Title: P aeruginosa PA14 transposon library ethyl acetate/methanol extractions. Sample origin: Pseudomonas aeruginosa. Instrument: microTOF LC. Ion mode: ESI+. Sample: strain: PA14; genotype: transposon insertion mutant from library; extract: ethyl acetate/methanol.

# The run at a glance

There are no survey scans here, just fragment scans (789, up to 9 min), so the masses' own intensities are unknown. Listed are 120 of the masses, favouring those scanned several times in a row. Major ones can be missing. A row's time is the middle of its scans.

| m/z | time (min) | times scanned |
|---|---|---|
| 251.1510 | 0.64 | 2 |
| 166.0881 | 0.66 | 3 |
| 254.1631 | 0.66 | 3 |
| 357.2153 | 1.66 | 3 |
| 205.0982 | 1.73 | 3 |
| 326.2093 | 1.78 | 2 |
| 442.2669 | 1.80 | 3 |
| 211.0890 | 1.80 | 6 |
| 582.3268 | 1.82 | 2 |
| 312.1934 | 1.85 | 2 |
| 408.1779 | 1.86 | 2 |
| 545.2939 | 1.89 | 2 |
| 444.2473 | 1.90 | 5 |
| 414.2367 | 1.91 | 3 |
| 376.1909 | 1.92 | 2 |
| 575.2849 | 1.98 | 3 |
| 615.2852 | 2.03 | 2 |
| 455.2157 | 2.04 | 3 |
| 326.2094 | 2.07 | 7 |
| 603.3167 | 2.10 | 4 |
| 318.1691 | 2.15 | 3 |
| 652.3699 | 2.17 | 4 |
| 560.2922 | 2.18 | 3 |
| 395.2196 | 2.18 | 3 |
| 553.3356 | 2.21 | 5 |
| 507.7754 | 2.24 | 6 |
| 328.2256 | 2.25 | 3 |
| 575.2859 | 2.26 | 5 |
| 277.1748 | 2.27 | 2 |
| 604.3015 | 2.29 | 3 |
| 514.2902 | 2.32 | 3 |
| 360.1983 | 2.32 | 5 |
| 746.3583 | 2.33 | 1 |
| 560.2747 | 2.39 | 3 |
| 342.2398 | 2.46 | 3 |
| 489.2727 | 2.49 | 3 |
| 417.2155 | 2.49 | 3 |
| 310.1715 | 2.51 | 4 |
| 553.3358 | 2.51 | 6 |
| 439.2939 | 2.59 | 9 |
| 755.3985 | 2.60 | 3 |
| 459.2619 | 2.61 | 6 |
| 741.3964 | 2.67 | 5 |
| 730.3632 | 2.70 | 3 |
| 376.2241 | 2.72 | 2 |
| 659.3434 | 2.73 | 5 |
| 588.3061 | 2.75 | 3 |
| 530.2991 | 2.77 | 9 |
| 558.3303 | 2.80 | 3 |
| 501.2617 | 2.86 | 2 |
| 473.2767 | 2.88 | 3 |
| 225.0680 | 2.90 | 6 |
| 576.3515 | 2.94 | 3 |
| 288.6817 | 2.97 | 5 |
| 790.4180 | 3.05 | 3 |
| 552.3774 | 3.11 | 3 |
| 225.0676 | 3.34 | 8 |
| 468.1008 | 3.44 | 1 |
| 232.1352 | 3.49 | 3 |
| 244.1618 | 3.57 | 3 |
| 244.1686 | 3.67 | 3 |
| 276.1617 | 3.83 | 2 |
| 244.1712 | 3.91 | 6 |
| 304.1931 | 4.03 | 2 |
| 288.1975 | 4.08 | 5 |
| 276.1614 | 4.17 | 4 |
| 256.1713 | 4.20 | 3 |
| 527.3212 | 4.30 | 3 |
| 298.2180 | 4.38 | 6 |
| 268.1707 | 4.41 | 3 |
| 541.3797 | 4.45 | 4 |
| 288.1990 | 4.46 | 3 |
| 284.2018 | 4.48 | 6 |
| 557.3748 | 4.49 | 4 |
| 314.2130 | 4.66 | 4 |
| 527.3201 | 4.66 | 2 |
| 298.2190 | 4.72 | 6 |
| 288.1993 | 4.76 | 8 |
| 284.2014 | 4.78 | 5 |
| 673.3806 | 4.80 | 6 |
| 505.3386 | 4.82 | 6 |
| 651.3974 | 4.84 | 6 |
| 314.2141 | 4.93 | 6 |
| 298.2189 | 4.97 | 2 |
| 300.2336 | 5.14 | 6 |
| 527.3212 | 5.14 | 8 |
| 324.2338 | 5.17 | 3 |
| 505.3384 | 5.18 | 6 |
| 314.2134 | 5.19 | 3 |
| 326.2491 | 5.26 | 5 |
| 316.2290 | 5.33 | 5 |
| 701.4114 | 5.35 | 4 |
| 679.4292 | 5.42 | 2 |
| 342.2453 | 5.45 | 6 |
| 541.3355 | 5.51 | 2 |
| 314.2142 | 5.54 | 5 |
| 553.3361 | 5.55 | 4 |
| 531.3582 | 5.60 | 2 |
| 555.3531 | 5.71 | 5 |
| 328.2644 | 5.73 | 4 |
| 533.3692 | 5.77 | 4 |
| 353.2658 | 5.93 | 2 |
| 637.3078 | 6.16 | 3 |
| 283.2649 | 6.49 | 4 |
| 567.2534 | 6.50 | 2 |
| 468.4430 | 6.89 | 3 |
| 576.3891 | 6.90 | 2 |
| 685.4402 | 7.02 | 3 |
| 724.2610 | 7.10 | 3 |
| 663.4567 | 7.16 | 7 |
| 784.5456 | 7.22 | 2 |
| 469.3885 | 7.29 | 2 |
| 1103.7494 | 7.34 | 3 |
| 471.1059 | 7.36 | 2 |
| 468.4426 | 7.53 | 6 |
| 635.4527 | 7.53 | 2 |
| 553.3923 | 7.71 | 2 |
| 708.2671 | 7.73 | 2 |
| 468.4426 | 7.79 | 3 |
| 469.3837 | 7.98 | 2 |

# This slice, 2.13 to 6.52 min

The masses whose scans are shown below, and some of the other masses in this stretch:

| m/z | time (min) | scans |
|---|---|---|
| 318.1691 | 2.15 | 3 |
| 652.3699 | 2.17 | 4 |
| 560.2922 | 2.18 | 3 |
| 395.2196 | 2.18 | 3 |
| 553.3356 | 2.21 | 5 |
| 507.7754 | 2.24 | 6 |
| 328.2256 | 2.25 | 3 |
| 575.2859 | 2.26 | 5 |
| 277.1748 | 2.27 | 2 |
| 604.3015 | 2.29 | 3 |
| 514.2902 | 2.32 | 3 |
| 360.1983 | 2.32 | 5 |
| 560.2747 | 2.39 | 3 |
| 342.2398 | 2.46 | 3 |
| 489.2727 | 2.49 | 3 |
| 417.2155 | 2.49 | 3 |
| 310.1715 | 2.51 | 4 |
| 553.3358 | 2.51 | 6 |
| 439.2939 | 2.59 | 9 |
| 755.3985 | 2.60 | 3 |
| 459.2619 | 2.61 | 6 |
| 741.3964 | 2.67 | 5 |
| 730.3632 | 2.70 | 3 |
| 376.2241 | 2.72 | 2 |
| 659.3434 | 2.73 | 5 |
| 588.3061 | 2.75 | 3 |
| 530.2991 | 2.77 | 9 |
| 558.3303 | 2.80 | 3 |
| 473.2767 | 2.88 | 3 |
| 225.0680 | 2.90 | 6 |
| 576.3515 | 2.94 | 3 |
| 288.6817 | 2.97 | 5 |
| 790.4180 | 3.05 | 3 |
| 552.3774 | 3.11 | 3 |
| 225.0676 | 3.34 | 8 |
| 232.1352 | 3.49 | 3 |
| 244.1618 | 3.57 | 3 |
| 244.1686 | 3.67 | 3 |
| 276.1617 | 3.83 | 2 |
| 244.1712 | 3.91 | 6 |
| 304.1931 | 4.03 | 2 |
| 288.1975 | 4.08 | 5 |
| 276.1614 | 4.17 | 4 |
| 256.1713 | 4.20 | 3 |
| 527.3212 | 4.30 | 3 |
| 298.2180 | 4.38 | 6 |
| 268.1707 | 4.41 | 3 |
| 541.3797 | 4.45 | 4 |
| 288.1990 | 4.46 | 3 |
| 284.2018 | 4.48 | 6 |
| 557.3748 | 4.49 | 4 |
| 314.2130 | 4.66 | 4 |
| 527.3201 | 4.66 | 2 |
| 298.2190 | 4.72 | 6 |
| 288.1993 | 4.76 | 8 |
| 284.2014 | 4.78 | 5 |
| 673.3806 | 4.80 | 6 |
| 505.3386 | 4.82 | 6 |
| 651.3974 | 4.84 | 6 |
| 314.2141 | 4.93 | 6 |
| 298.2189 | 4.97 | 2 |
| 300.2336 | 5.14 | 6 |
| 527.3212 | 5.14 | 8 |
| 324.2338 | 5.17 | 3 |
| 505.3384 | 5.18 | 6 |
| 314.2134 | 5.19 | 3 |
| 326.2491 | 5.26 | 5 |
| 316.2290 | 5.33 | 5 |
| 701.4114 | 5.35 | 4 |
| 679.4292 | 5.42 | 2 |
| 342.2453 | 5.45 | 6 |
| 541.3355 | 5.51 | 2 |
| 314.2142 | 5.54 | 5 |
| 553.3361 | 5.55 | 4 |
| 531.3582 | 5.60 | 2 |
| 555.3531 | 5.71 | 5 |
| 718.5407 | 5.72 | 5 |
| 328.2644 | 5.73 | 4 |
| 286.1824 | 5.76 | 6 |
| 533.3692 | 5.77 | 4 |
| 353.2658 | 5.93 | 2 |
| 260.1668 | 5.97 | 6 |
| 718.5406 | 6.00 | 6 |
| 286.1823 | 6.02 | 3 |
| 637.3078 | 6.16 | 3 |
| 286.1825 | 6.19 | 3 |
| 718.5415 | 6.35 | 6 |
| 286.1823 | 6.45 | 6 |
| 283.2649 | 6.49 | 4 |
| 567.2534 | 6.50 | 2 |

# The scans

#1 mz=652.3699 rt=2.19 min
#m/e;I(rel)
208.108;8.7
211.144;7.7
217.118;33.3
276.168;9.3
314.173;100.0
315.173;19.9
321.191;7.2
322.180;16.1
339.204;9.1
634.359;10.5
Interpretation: Likely formula C30H49N7O9 ([M+H]+, ion C30H50N7O9+). Class: Polypeptides.
Ranked candidates for C30H49N7O9 [M+H]+:
  CC(C)CC(NC(=O)C1CCCN1C(=O)C(N)CCC(N)=O)C(=O)N1CCCC1C(=O)N1CCCC1C(=O)NC(C(=O)O)C(C)O (in silico): 13%
  other: 87%
Assigned peaks:
  208.108: C10H14N3O2+
  211.144: C11H19N2O2+
  634.359: C30H48N7O8+ loss of H2O

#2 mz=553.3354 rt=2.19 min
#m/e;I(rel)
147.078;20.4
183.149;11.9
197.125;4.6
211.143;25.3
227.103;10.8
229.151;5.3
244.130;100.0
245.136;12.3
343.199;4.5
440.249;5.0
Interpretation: Tentatively CC(C)CC(N)C(=O)N1CCCC1C(=O)NC(C(=O)N1CCCC1C(=O)NC(CCC(N)=O)C(=O)O)C(C)C or a related isomer (C26H44N6O7, [M+H]+).
Assigned peaks:
  183.149: C10H19N2O+
  197.125: C5H17N4O4+
  211.143: C11H19N2O2+
  244.130: C10H18N3O4+
  440.249: C20H34N5O6+

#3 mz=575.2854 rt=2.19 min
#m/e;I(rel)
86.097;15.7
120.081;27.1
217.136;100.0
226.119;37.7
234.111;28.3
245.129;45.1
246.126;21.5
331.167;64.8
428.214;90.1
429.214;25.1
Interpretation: Tentatively NC(=O)CCC(NC(=O)C1CCCN1C(=O)C1CCCN1C(=O)C(N)Cc1ccccc1)C(=O)NC(CO)C(=O)O or a related isomer (C27H38N6O8, [M+H]+). Class: Polypeptides. A better scan would help confirm this.
Assigned peaks:
  86.097: C5H12N+
  120.081: C8H10N+
  217.136: C13H17N2O+
  226.119: C10H16N3O3+
  245.129: C14H17N2O2+

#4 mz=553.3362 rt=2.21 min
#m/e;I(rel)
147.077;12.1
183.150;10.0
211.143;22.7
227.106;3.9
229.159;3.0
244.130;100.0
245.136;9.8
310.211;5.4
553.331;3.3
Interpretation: Tentatively CC(C)CC(N)C(=O)N1CCCC1C(=O)NC(C(=O)N1CCCC1C(=O)NC(CCC(N)=O)C(=O)O)C(C)C or a related isomer (C26H44N6O7, [M+H]+).
Assigned peaks:
  147.077: C5H11N2O3+
  183.150: C10H19N2O+
  211.143: C11H19N2O2+
  244.130: C10H18N3O4+
  553.331: C26H45N6O7+ precursor

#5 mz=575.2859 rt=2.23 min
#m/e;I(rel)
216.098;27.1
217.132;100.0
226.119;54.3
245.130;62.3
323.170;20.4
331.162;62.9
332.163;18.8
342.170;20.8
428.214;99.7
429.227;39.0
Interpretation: Tentatively NC(=O)CCC(NC(=O)C1CCCN1C(=O)C1CCCN1C(=O)C(N)Cc1ccccc1)C(=O)NC(CO)C(=O)O or a related isomer (C27H38N6O8, [M+H]+). A better scan would help confirm this.
Assigned peaks:
  216.098: C8H14N3O4+
  226.119: C10H16N3O3+
  342.170: C20H24NO4+

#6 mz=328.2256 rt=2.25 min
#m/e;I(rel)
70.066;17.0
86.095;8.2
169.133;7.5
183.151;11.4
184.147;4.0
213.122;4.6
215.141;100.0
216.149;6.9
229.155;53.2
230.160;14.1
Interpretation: Tentative composition C16H30N3O4+. A better scan would help confirm this.
Ranked candidates for C16H29N3O4 [M+H]+:
  Ile-Pro-Val, CCC(C)C(N)C(=O)N1CCCC1C(=O)NC(C(=O)O)C(C)C: 19%
  CCC(C)C(NC(=O)C1CCCN1C(=O)C(N)C(C)C)C(=O)O: 6%
  Diprotin B, CC(C)CC(NC(=O)C1CCCN1C(=O)C(N)C(C)C)C(=O)O: 4%
  Leu-Pro-Val, CC(C)CC(N)C(=O)N1CCCC1C(=O)NC(C(=O)O)C(C)C: 3%
  other: 68%
Assigned peaks:
  70.066: C4H8N+
  86.095: C5H12N+
  169.133: C9H17N2O+
  183.151: C10H19N2O+
  213.122: C10H17N2O3+
  216.149: C13H18N3+
  229.155: C11H21N2O3+ loss of C5H9NO

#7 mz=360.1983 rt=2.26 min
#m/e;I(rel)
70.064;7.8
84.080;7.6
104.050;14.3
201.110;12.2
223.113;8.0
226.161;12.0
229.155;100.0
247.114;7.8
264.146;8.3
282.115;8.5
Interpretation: Likely formula C16H29N3O4S ([M+H]+, ion C16H30N3O4S+). A better scan would help confirm this.
Ranked candidates for C16H29N3O4S [M+H]+:
  Met-Pro-Leu, CSCCC(N)C(=O)N1CCCC1C(=O)NC(CC(C)C)C(=O)O: 14%
  Met-Pro-Ile, CCC(C)C(NC(=O)C1CCCN1C(=O)C(N)CCSC)C(=O)O: 12%
  other: 74%
Assigned peaks:
  70.064: C4H8N+
  84.080: C5H10N+
  104.050: C7H6N+
  226.161: C13H24NS+
  229.155: C11H21N2O3+
  247.114: C15H19OS+
  282.115: C14H20NO3S+

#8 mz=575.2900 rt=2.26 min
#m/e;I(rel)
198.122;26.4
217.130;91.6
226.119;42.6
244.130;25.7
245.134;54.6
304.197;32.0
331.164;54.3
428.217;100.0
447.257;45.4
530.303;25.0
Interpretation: Tentative composition C27H39N6O8+. A better scan would help confirm this.
Ranked candidates for C27H38N6O8 [M+H]+:
  NC(=O)CCC(NC(=O)C1CCCN1C(=O)C1CCCN1C(=O)C(N)Cc1ccccc1)C(=O)NC(CO)C(=O)O: 48%
  other: 52%
Assigned peaks:
  217.130: C8H17N4O3+
  226.119: C10H16N3O3+
  244.130: C10H18N3O4+
  304.197: C12H26N5O4+

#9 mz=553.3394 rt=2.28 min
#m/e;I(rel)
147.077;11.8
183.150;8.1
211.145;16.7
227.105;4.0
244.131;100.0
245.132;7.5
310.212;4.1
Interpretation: Tentatively CC(C)CC(N)C(=O)N1CCCC1C(=O)NC(C(=O)N1CCCC1C(=O)NC(CCC(N)=O)C(=O)O)C(C)C or a related isomer (C26H44N6O7, [M+H]+).
Assigned peaks:
  147.077: C5H11N2O3+
  183.150: C10H19N2O+
  211.145: C11H19N2O2+
  310.212: C16H28N3O3+

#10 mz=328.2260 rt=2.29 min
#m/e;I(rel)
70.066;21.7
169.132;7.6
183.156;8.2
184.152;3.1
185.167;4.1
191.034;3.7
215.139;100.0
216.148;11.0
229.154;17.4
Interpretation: Likely formula C16H29N3O4 ([M+H]+, ion C16H30N3O4+).
Ranked candidates for C16H29N3O4 [M+H]+:
  Ile-Pro-Val, CCC(C)C(N)C(=O)N1CCCC1C(=O)NC(C(=O)O)C(C)C: 29%
  Leu-Pro-Val, CC(C)CC(N)C(=O)N1CCCC1C(=O)NC(C(=O)O)C(C)C: 10%
  CCC(C)C(NC(=O)C1CCCN1C(=O)C(N)C(C)C)C(=O)O: 3%
  other: 58%
Assigned peaks:
  70.066: C4H8N+
  169.132: C9H17N2O+
  185.167: C10H21N2O+
  215.139: C10H19N2O3+
  216.148: C13H18N3+
  229.154: C11H21N2O3+ loss of C5H9NO

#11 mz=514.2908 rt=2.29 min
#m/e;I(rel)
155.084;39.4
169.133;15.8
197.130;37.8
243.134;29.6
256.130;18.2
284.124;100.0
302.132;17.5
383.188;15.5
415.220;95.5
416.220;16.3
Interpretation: Likely formula C23H39N5O8 ([M+H]+, ion C23H40N5O8+). A better scan would help confirm this.
Assigned peaks:
  155.084: C12H11+
  169.133: C9H17N2O+
  197.130: C10H17N2O2+
  243.134: C11H19N2O4+
  256.130: C11H18N3O4+
  284.124: C12H18N3O5+
  383.188: C17H27N4O6+
  415.220: C18H31N4O7+ loss of C5H9NO
  416.220: C22H30N3O5+

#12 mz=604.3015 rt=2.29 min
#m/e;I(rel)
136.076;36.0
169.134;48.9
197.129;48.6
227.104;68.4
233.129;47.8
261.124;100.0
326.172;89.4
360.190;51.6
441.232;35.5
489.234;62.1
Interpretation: [M+H]+ of C29H41N5O9; probably beta-casochemotide-1, CC(C)C(NC(=O)C1CCCN1C(=O)C(N)Cc1ccc(O)cc1)C(=O)NC(CCC(=O)O)C(=O)N1CCCC1C(=O)O or a near isomer. Class: Polypeptides.
Assigned peaks:
  136.076: C8H10NO+
  169.134: C9H17N2O+
  197.129: C10H17N2O2+
  227.104: C10H15N2O4+
  233.129: C13H17N2O2+
  489.234: C24H33N4O7+

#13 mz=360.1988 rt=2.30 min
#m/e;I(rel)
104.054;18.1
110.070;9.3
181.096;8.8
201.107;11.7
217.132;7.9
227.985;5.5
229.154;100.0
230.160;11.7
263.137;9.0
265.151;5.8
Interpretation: Tentative composition C16H30N3O4S+. A better scan would help confirm this.
Ranked candidates for C16H29N3O4S [M+H]+:
  Met-Pro-Ile, CCC(C)C(NC(=O)C1CCCN1C(=O)C(N)CCSC)C(=O)O: 24%
  Met-Pro-Leu, CSCCC(N)C(=O)N1CCCC1C(=O)NC(CC(C)C)C(=O)O: 6%
  CSCCC(N)C(=O)N1CCC(C(=O)NC(C(=O)O)C(C)C)CC1: 3%
  other: 67%
Assigned peaks:
  104.054: C4H10NS+
  110.070: C5H8N3+
  181.096: C9H13N2O2+
  201.107: C9H17N2OS+
  217.132: C13H17N2O+
  229.154: C11H21N2O3+
  263.137: C14H19N2O3+

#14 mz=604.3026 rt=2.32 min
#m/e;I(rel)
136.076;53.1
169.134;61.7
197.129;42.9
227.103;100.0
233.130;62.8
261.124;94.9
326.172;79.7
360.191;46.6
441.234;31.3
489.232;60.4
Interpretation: [M+H]+ of C29H41N5O9; probably beta-casochemotide-1, CC(C)C(NC(=O)C1CCCN1C(=O)C(N)Cc1ccc(O)cc1)C(=O)NC(CCC(=O)O)C(=O)N1CCCC1C(=O)O or a near isomer.
Assigned peaks:
  136.076: C8H10NO+
  169.134: C9H17N2O+
  197.129: C10H17N2O2+
  227.103: C10H15N2O4+
  233.130: C13H17N2O2+
  489.232: C24H33N4O7+

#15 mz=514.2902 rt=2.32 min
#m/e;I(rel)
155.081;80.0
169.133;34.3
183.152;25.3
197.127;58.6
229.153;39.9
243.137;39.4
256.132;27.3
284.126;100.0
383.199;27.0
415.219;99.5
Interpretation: Likely formula C23H39N5O8 ([M+H]+, ion C23H40N5O8+). A better scan would help confirm this.
Assigned peaks:
  155.081: C7H11N2O2+
  169.133: C9H17N2O+
  197.127: C10H17N2O2+
  229.153: C11H21N2O3+
  243.137: C16H19O2+
  284.126: C12H18N3O5+
  383.199: C22H27N2O4+
  415.219: C18H31N4O7+ loss of C5H9NO

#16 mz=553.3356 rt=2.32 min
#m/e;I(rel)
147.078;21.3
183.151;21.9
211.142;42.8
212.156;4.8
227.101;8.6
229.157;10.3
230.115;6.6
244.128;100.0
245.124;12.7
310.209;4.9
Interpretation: Tentatively CC(C)CC(N)C(=O)N1CCCC1C(=O)NC(C(=O)N1CCCC1C(=O)NC(CCC(N)=O)C(=O)O)C(C)C or a related isomer (C26H44N6O7, [M+H]+).
Ranked candidates for C26H44N6O7 [M+H]+:
  CC(C)CC(N)C(=O)N1CCCC1C(=O)NC(C(=O)N1CCCC1C(=O)NC(CCC(N)=O)C(=O)O)C(C)C: 43%
  CCC(C)C(N)C(=O)N1CCCC1C(=O)NC(C(=O)N1CCCC1C(=O)NC(CCC(N)=O)C(=O)O)C(C)C (in silico): 7%
  other: 50%
Assigned peaks:
  147.078: C5H11N2O3+
  183.151: C10H19N2O+
  244.128: C10H18N3O4+
  245.124: C9H17N4O4+

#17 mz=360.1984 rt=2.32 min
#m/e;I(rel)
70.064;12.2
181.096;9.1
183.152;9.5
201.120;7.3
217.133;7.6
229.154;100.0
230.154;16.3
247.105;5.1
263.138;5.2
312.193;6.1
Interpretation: Tentative composition C16H30N3O4S+. A better scan would help confirm this.
Ranked candidates for C16H29N3O4S [M+H]+:
  Met-Pro-Ile, CCC(C)C(NC(=O)C1CCCN1C(=O)C(N)CCSC)C(=O)O: 21%
  Met-Pro-Leu, CSCCC(N)C(=O)N1CCCC1C(=O)NC(CC(C)C)C(=O)O: 4%
  CSCCC(N)C(=O)N1CCC(C(=O)NC(C(=O)O)C(C)C)CC1: 3%
  other: 72%
Assigned peaks:
  70.064: C4H8N+
  181.096: C9H13N2O2+
  217.133: C13H17N2O+
  229.154: C11H21N2O3+
  263.138: C14H19N2O3+
  312.193: C15H26N3O4+ loss of CH4S

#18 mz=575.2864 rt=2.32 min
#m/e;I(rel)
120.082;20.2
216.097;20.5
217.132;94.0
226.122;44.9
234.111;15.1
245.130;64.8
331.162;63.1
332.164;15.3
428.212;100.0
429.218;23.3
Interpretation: [M+H]+ of C27H38N6O8; probably NC(=O)CCC(NC(=O)C1CCCN1C(=O)C1CCCN1C(=O)C(N)Cc1ccccc1)C(=O)NC(CO)C(=O)O or a near isomer.
Assigned peaks:
  120.082: C8H10N+
  216.097: C8H14N3O4+
  226.122: C15H16NO+

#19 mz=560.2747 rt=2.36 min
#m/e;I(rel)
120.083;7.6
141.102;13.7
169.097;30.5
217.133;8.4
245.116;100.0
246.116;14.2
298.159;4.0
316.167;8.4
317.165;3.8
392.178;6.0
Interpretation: [M+H]+ of C27H37N5O8; probably CC(N)C(=O)N1CCCC1C(=O)NC(Cc1ccccc1)C(=O)N1CCCC1C(=O)NC(CCC(=O)O)C(=O)O or a near isomer.
Assigned peaks:
  120.083: C8H10N+
  141.102: C7H13N2O+
  169.097: C8H13N2O2+
  217.133: C13H17N2O+

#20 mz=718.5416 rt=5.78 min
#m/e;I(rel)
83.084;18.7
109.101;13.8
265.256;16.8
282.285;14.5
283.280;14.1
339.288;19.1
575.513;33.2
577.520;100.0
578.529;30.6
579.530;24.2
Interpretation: Likely formula C39H76NO8P ([M+H]+, ion C39H77NO8P+). Class: Glycerophospholipids.
Assigned peaks:
  83.084: C6H11+
  109.101: C8H13+
  339.288: C21H39O3+
  575.513: C34H72O4P+
  577.520: C37H69O4+
  578.529: C33H73NO4P+

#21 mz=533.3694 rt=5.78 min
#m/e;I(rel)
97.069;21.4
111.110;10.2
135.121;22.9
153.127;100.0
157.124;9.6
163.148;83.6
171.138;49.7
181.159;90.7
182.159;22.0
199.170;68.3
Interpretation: Tentatively CCCCCCCCCC(CC(=O)OC(CCCCCCC)CC(=O)O)OC1OC(C)C(O)C(O)C1O or a related isomer (C28H52O9, [M+H]+). Class: Fatty Acyls.
Ranked candidates for C28H52O9 [M+H]+:
  CCCCCCCCCC(CC(=O)OC(CCCCCCC)CC(=O)O)OC1OC(C)C(O)C(O)C1O: 26%
  CCCCCCCCCC(CC(=O)O)OC(=O)CC(CCCCCCC)OC1OC(C)C(O)C(O)C1O: 18%
  other: 56%
Assigned peaks:
  153.127: C10H17O+
  163.148: C12H19+
  171.138: C10H19O2+
  181.159: C12H21O+
  199.170: C12H23O2+

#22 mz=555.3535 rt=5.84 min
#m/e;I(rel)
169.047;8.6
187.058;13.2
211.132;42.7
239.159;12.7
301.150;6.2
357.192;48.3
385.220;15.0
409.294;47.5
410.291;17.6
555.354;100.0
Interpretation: Appears at about the same time as scan 21, and the two masses fit one molecule, C28H52O9, as [M+H]+ there and [M+Na]+ here. From this scan alone: Tentatively CCCCCCCCCC(CC(=O)O)OC(=O)CC(CCCCCCC)OC1OC(C)C(O)C(O)C1O or a related isomer (C28H52O9, [M+Na]+).
Ranked candidates for C28H52O9 [M+Na]+:
  CCCCCCCCCC(CC(=O)O)OC(=O)CC(CCCCCCC)OC1OC(C)C(O)C(O)C1O: 40%
  CCCCCCCCCC(CC(=O)OC(CCCCCCC)CC(=O)O)OC1OC(C)C(O)C(O)C1O: 15%
  other: 45%
Assigned peaks:
  169.047: C6H10NaO4+
  239.159: C12H24NaO3+
  301.150: C11H25O9+
  555.354: C28H52NaO9+ precursor

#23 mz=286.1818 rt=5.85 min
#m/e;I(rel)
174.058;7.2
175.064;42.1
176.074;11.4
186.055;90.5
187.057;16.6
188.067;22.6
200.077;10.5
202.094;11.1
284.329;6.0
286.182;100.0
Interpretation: Likely calcium adduct ion: CaC15H29NNa+.

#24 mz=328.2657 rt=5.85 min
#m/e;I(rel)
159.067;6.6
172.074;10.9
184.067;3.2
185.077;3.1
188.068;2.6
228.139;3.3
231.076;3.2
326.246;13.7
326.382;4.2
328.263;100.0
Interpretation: Tentative composition C22H34NO+. A better scan would help confirm this.

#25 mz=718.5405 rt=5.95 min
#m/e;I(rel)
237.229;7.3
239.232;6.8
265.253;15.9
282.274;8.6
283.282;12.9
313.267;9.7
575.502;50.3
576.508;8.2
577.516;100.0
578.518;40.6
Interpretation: Likely the lipid PE 34:1 (C39H76NO8P, [M+H]+).
Assigned peaks:
  265.253: C18H33O+
  575.502: C37H67O4+
  577.516: C37H69O4+

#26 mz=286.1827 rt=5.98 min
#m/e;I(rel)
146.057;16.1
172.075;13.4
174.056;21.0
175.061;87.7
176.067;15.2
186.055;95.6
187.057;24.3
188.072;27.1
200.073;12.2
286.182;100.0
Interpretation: Likely calcium adduct ion: CaC15H29NNa+.

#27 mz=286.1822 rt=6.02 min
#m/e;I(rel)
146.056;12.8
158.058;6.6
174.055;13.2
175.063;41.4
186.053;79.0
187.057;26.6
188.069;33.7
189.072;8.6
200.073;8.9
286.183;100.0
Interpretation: Likely calcium adduct ion: CaC15H29NNa+.

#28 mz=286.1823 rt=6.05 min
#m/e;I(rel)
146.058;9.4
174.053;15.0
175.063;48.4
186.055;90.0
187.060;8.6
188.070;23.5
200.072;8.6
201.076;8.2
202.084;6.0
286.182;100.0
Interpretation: Likely calcium adduct ion: CaC15H29NNa+.

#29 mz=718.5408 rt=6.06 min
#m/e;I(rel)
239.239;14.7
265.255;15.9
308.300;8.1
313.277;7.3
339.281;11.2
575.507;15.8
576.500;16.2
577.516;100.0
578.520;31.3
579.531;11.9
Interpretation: Likely the lipid PE 34:1 (C39H76NO8P, [M+H]+).
Assigned peaks:
  239.239: C16H31O+
  265.255: C18H33O+
  575.507: C37H67O4+
  576.500: C36H66NO4+
  577.516: C37H69O4+

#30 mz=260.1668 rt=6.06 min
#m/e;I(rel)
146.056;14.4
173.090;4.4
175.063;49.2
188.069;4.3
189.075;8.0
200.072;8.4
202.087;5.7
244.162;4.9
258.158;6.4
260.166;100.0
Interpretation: Tentatively 2-heptyl-3-hydroxy-4(1H)-Quinolone, CCCCCCCc1nc2ccccc2c(O)c1O or a related isomer (C16H21NO2, [M+H]+).
Ranked candidates for C16H21NO2 [M+H]+:
  2-heptyl-3-hydroxy-4(1H)-Quinolone, CCCCCCCc1nc2ccccc2c(O)c1O: 44%
  other: 56%
Assigned peaks:
  188.069: C11H10NO2+ loss of C5H12
  202.087: C12H12NO2+ loss of C4H10
  260.166: C16H22NO2+ precursor

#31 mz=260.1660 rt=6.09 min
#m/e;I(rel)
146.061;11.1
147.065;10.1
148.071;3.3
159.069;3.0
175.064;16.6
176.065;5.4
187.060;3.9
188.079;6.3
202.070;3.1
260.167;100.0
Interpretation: Likely formula C16H21NO2 ([M+H]+, ion C16H22NO2+).

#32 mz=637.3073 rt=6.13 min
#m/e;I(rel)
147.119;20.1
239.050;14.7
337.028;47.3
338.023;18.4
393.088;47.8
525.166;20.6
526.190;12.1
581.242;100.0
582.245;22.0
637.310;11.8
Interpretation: Tentative composition C23H46N6NaO13+. A better scan would help confirm this.
Assigned peaks:
  147.119: C11H15+
  581.242: C19H38N6NaO13+ loss of C4H8

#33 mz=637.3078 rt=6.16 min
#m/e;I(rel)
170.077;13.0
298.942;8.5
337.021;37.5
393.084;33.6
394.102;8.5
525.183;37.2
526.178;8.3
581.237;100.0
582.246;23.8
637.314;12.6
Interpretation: Tentative composition C33H51O8P2+.
Ranked candidates for C33H50O8P2 [M+H]+:
  CC(C)(C)c1ccc(OP2(=O)OCC3(CO2)COP(=O)(Oc2ccc(C(C)(C)C)cc2C(C)(C)C)OC3)c(C(C)(C)C)c1: 47%
  other: 53%
Assigned peaks:
  393.084: C15H23O8P2+
  525.183: C25H35O8P2+
  581.237: C29H43O8P2+ loss of C4H8

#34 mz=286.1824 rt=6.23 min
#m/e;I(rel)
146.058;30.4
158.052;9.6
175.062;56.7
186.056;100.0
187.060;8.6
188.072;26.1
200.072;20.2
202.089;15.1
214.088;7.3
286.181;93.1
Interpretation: Likely calcium adduct ion: CaC17H28N+.

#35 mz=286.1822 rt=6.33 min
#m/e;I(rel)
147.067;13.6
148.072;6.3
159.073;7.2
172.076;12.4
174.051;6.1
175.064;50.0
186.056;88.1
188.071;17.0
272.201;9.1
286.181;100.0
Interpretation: Tentative composition C18H24NO2+.
Ranked candidates for C18H23NO2 [M+H]+:
  1-hydroxy-2-(non-1-en-1-yl)quinolin-4-one, CCCCCCCC=Cc1cc(=O)c2ccccc2n1O: 15%
  1-hydroxy-2-[(E)-non-2-enyl]quinolin-4-one, CCCCCCC=CCc1cc(=O)c2ccccc2n1O: 5%
  3-(3-cyclohexylpropyl)-4-hydroxy-1H-quinolin-2-one, O=c1[nH]c2ccccc2c(O)c1CCCC1CCCCC1: 4%
  other: 76%
Assigned peaks:
  172.076: C11H10NO+
  186.056: C11H8NO2+
  188.071: C11H10NO2+ loss of C7H14
  286.181: C18H24NO2+ precursor

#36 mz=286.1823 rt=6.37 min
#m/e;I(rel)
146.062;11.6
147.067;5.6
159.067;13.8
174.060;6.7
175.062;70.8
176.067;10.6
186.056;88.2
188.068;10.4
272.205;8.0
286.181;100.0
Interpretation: Likely calcium adduct ion: CaC15H29NNa+.

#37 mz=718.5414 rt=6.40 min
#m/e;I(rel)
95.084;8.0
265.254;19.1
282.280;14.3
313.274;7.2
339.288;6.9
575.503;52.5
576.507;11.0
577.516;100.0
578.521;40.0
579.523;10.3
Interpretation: Likely the lipid PE 34:1 (C39H76NO8P, [M+H]+).
Assigned peaks:
  95.084: C7H11+
  265.254: C18H33O+
  282.280: C18H36NO+
  313.274: C19H37O3+
  339.288: C21H39O3+
  575.503: C37H67O4+
  577.516: C37H69O4+

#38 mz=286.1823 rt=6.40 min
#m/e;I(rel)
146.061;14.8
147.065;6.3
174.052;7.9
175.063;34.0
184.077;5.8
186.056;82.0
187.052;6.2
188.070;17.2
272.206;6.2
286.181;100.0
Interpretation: Likely calcium adduct ion: CaC15H29NNa+.

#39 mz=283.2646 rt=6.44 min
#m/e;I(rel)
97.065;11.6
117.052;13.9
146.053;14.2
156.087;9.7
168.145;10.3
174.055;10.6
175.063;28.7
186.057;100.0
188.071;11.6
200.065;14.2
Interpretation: Tentative composition C18H35O2+. A better scan would help confirm this. Some main peaks are unassigned, so the spectrum may be mixed.

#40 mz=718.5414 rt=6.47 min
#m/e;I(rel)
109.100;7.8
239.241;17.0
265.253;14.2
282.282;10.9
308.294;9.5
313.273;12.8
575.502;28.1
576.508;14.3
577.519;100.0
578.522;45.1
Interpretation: Likely the lipid PE 34:1 (C39H76NO8P, [M+H]+).
Assigned peaks:
  109.100: C8H13+
  265.253: C18H33O+
  282.282: C18H36NO+
  308.294: C20H38NO+
  313.273: C19H37O3+
  576.508: C33H71NO4P+
  577.519: C37H69O4+

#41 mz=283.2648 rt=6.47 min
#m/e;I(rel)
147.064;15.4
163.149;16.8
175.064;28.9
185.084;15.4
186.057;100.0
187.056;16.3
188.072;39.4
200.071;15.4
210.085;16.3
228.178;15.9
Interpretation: Tentative composition C18H35O2+. A better scan would help confirm this. Some main peaks are unassigned, so the spectrum may be mixed.

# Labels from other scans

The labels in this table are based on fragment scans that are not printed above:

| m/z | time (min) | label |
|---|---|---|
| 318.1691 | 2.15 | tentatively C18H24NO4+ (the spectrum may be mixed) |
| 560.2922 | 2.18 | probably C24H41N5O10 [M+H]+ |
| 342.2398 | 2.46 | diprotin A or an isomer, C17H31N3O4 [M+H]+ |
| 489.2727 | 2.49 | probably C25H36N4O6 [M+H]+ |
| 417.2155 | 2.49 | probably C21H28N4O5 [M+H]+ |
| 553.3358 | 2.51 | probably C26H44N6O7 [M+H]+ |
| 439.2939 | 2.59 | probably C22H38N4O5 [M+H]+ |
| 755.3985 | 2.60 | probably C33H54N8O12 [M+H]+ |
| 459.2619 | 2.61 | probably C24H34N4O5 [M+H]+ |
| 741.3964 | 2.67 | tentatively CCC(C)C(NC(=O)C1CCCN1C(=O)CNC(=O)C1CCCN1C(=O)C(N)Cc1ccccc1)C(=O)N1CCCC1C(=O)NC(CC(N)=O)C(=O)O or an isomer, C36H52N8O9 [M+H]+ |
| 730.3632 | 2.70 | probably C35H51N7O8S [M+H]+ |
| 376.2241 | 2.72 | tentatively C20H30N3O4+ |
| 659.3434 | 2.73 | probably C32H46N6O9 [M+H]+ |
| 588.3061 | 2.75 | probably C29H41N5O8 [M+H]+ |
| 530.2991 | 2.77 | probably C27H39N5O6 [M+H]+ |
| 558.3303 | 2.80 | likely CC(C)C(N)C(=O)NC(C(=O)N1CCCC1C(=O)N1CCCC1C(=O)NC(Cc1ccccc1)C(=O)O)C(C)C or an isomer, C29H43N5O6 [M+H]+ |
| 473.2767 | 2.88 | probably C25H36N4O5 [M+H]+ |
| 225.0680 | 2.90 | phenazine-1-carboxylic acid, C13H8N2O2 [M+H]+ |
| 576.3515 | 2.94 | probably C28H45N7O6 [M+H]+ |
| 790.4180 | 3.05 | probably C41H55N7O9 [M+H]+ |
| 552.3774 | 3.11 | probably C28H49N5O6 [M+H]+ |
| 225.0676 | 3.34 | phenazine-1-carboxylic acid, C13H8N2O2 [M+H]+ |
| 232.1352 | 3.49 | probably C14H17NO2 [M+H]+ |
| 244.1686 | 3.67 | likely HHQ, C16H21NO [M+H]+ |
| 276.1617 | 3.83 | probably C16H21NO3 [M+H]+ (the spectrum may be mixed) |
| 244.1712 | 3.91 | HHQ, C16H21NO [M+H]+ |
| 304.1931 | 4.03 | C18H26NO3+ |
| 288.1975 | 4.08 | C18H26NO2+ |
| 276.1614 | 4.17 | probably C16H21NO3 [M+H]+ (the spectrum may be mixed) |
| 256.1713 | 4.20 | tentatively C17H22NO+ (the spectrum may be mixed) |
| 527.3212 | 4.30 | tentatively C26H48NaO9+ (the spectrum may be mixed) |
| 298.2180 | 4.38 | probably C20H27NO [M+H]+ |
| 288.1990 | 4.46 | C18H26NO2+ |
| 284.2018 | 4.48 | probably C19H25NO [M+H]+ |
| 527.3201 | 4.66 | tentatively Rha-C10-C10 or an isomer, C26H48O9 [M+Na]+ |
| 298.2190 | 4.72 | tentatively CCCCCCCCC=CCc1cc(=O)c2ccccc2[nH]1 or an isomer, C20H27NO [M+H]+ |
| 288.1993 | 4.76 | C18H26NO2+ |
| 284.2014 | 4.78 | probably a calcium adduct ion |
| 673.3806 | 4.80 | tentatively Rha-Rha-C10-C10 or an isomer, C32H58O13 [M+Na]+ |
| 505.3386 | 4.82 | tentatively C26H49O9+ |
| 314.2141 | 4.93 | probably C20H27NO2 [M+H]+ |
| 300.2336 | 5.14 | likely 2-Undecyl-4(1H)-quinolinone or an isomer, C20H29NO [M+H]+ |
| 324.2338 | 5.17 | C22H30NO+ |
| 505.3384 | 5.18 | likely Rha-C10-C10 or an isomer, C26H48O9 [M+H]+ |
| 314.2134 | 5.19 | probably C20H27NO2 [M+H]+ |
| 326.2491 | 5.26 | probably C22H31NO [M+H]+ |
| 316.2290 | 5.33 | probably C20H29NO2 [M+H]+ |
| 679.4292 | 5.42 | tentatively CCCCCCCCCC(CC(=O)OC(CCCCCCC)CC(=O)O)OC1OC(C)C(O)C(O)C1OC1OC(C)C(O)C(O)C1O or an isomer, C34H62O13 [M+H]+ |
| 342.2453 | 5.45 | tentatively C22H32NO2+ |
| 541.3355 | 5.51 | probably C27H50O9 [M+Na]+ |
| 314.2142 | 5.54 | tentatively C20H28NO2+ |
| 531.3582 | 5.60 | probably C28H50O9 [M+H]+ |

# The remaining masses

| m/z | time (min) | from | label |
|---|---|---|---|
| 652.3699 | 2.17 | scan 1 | probably C30H49N7O9 [M+H]+ |
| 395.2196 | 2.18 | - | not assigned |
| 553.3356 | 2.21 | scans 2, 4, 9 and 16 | tentatively CC(C)CC(N)C(=O)N1CCCC1C(=O)NC(C(=O)N1CCCC1C(=O)NC(CCC(N)=O)C(=O)O)C(C)C or an isomer, C26H44N6O7 [M+H]+ |
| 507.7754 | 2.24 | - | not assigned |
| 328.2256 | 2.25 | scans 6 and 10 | probably C16H29N3O4 [M+H]+ |
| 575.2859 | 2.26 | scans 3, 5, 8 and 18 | likely NC(=O)CCC(NC(=O)C1CCCN1C(=O)C1CCCN1C(=O)C(N)Cc1ccccc1)C(=O)NC(CO)C(=O)O or an isomer, C27H38N6O8 [M+H]+ |
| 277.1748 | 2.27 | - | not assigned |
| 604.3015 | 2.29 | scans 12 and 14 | likely beta-casochemotide-1 or an isomer, C29H41N5O9 [M+H]+ |
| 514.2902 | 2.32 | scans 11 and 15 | probably C23H39N5O8 [M+H]+ |
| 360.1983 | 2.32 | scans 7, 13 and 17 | probably C16H29N3O4S [M+H]+ |
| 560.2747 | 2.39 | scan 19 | likely CC(N)C(=O)N1CCCC1C(=O)NC(Cc1ccccc1)C(=O)N1CCCC1C(=O)NC(CCC(=O)O)C(=O)O or an isomer, C27H37N5O8 [M+H]+ |
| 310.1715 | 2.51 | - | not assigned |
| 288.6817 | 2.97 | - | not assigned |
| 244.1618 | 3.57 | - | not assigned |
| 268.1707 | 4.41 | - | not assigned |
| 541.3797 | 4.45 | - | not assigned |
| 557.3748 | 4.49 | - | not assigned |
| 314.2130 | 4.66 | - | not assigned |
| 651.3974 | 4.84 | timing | probably [M+H]+ of the molecule that gives 673.3806 (tentatively Rha-Rha-C10-C10 or an isomer) |
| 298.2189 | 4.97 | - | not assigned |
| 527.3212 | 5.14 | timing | probably [M+Na]+ of the molecule that gives 505.3384 (likely Rha-C10-C10 or an isomer) |
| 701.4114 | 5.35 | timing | probably [M+Na]+ of the molecule that gives 679.4292 (C34H62O13) |
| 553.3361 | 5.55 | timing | probably [M+Na]+ of the molecule that gives 531.3582 (C28H50O9) |
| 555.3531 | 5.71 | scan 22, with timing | tentatively CCCCCCCCCC(CC(=O)O)OC(=O)CC(CCCCCCC)OC1OC(C)C(O)C(O)C1O or an isomer, C28H52O9 [M+Na]+, though it may just be [M+Na]+ of the molecule that gives 533.3692 (C28H52O9) |
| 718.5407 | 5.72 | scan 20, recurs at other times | probably C39H76NO8P [M+H]+ (perhaps background, or a peak's tail) |
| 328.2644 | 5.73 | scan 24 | tentatively C22H34NO+ |
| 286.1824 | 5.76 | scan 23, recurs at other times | probably a calcium adduct ion (perhaps background, or a peak's tail) |
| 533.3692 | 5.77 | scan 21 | tentatively CCCCCCCCCC(CC(=O)OC(CCCCCCC)CC(=O)O)OC1OC(C)C(O)C(O)C1O or an isomer, C28H52O9 [M+H]+ |
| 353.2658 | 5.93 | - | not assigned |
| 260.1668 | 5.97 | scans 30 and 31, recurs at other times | tentatively 2-heptyl-3-hydroxy-4(1H)-Quinolone or an isomer, C16H21NO2 [M+H]+ (perhaps background, or a peak's tail) |
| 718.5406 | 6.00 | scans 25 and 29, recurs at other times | likely PE 34:1, C39H76NO8P [M+H]+ (perhaps background, or a peak's tail) |
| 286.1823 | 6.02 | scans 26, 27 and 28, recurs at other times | probably a calcium adduct ion (perhaps background, or a peak's tail) |
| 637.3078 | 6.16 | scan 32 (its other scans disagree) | tentatively C23H46N6NaO13+ |
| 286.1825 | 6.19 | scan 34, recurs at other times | probably a calcium adduct ion (perhaps background, or a peak's tail) |
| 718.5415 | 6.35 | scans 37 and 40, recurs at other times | likely PE 34:1, C39H76NO8P [M+H]+ (perhaps background, or a peak's tail) |
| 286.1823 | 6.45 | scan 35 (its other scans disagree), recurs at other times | tentatively C18H24NO2+ (perhaps background, or a peak's tail) |
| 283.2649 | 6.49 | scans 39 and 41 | tentatively C18H35O2+ (the spectrum may be mixed) |
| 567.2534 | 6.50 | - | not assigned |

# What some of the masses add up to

- At 4.80 min, 2 masses probably come from one molecule, tentatively Rha-Rha-C10-C10 or an isomer (C32H58O13): 673.3806 [M+Na]+ and 651.3974 [M+H]+.
- At 5.18 min, 2 masses probably come from one molecule, likely Rha-C10-C10 or an isomer (C26H48O9): 505.3384 [M+H]+ and 527.3212 [M+Na]+.
- At 5.42 min, 2 masses probably come from one molecule, tentatively CCCCCCCCCC(CC(=O)OC(CCCCCCC)CC(=O)O)OC1OC(C)C(O)C(O)C1OC1OC(C)C(O)C(O)C1O or an isomer (C34H62O13): 679.4292 [M+H]+ and 701.4114 [M+Na]+.
- At 5.60 min, 2 masses probably come from one molecule, C28H50O9: 531.3582 [M+H]+ and 553.3361 [M+Na]+.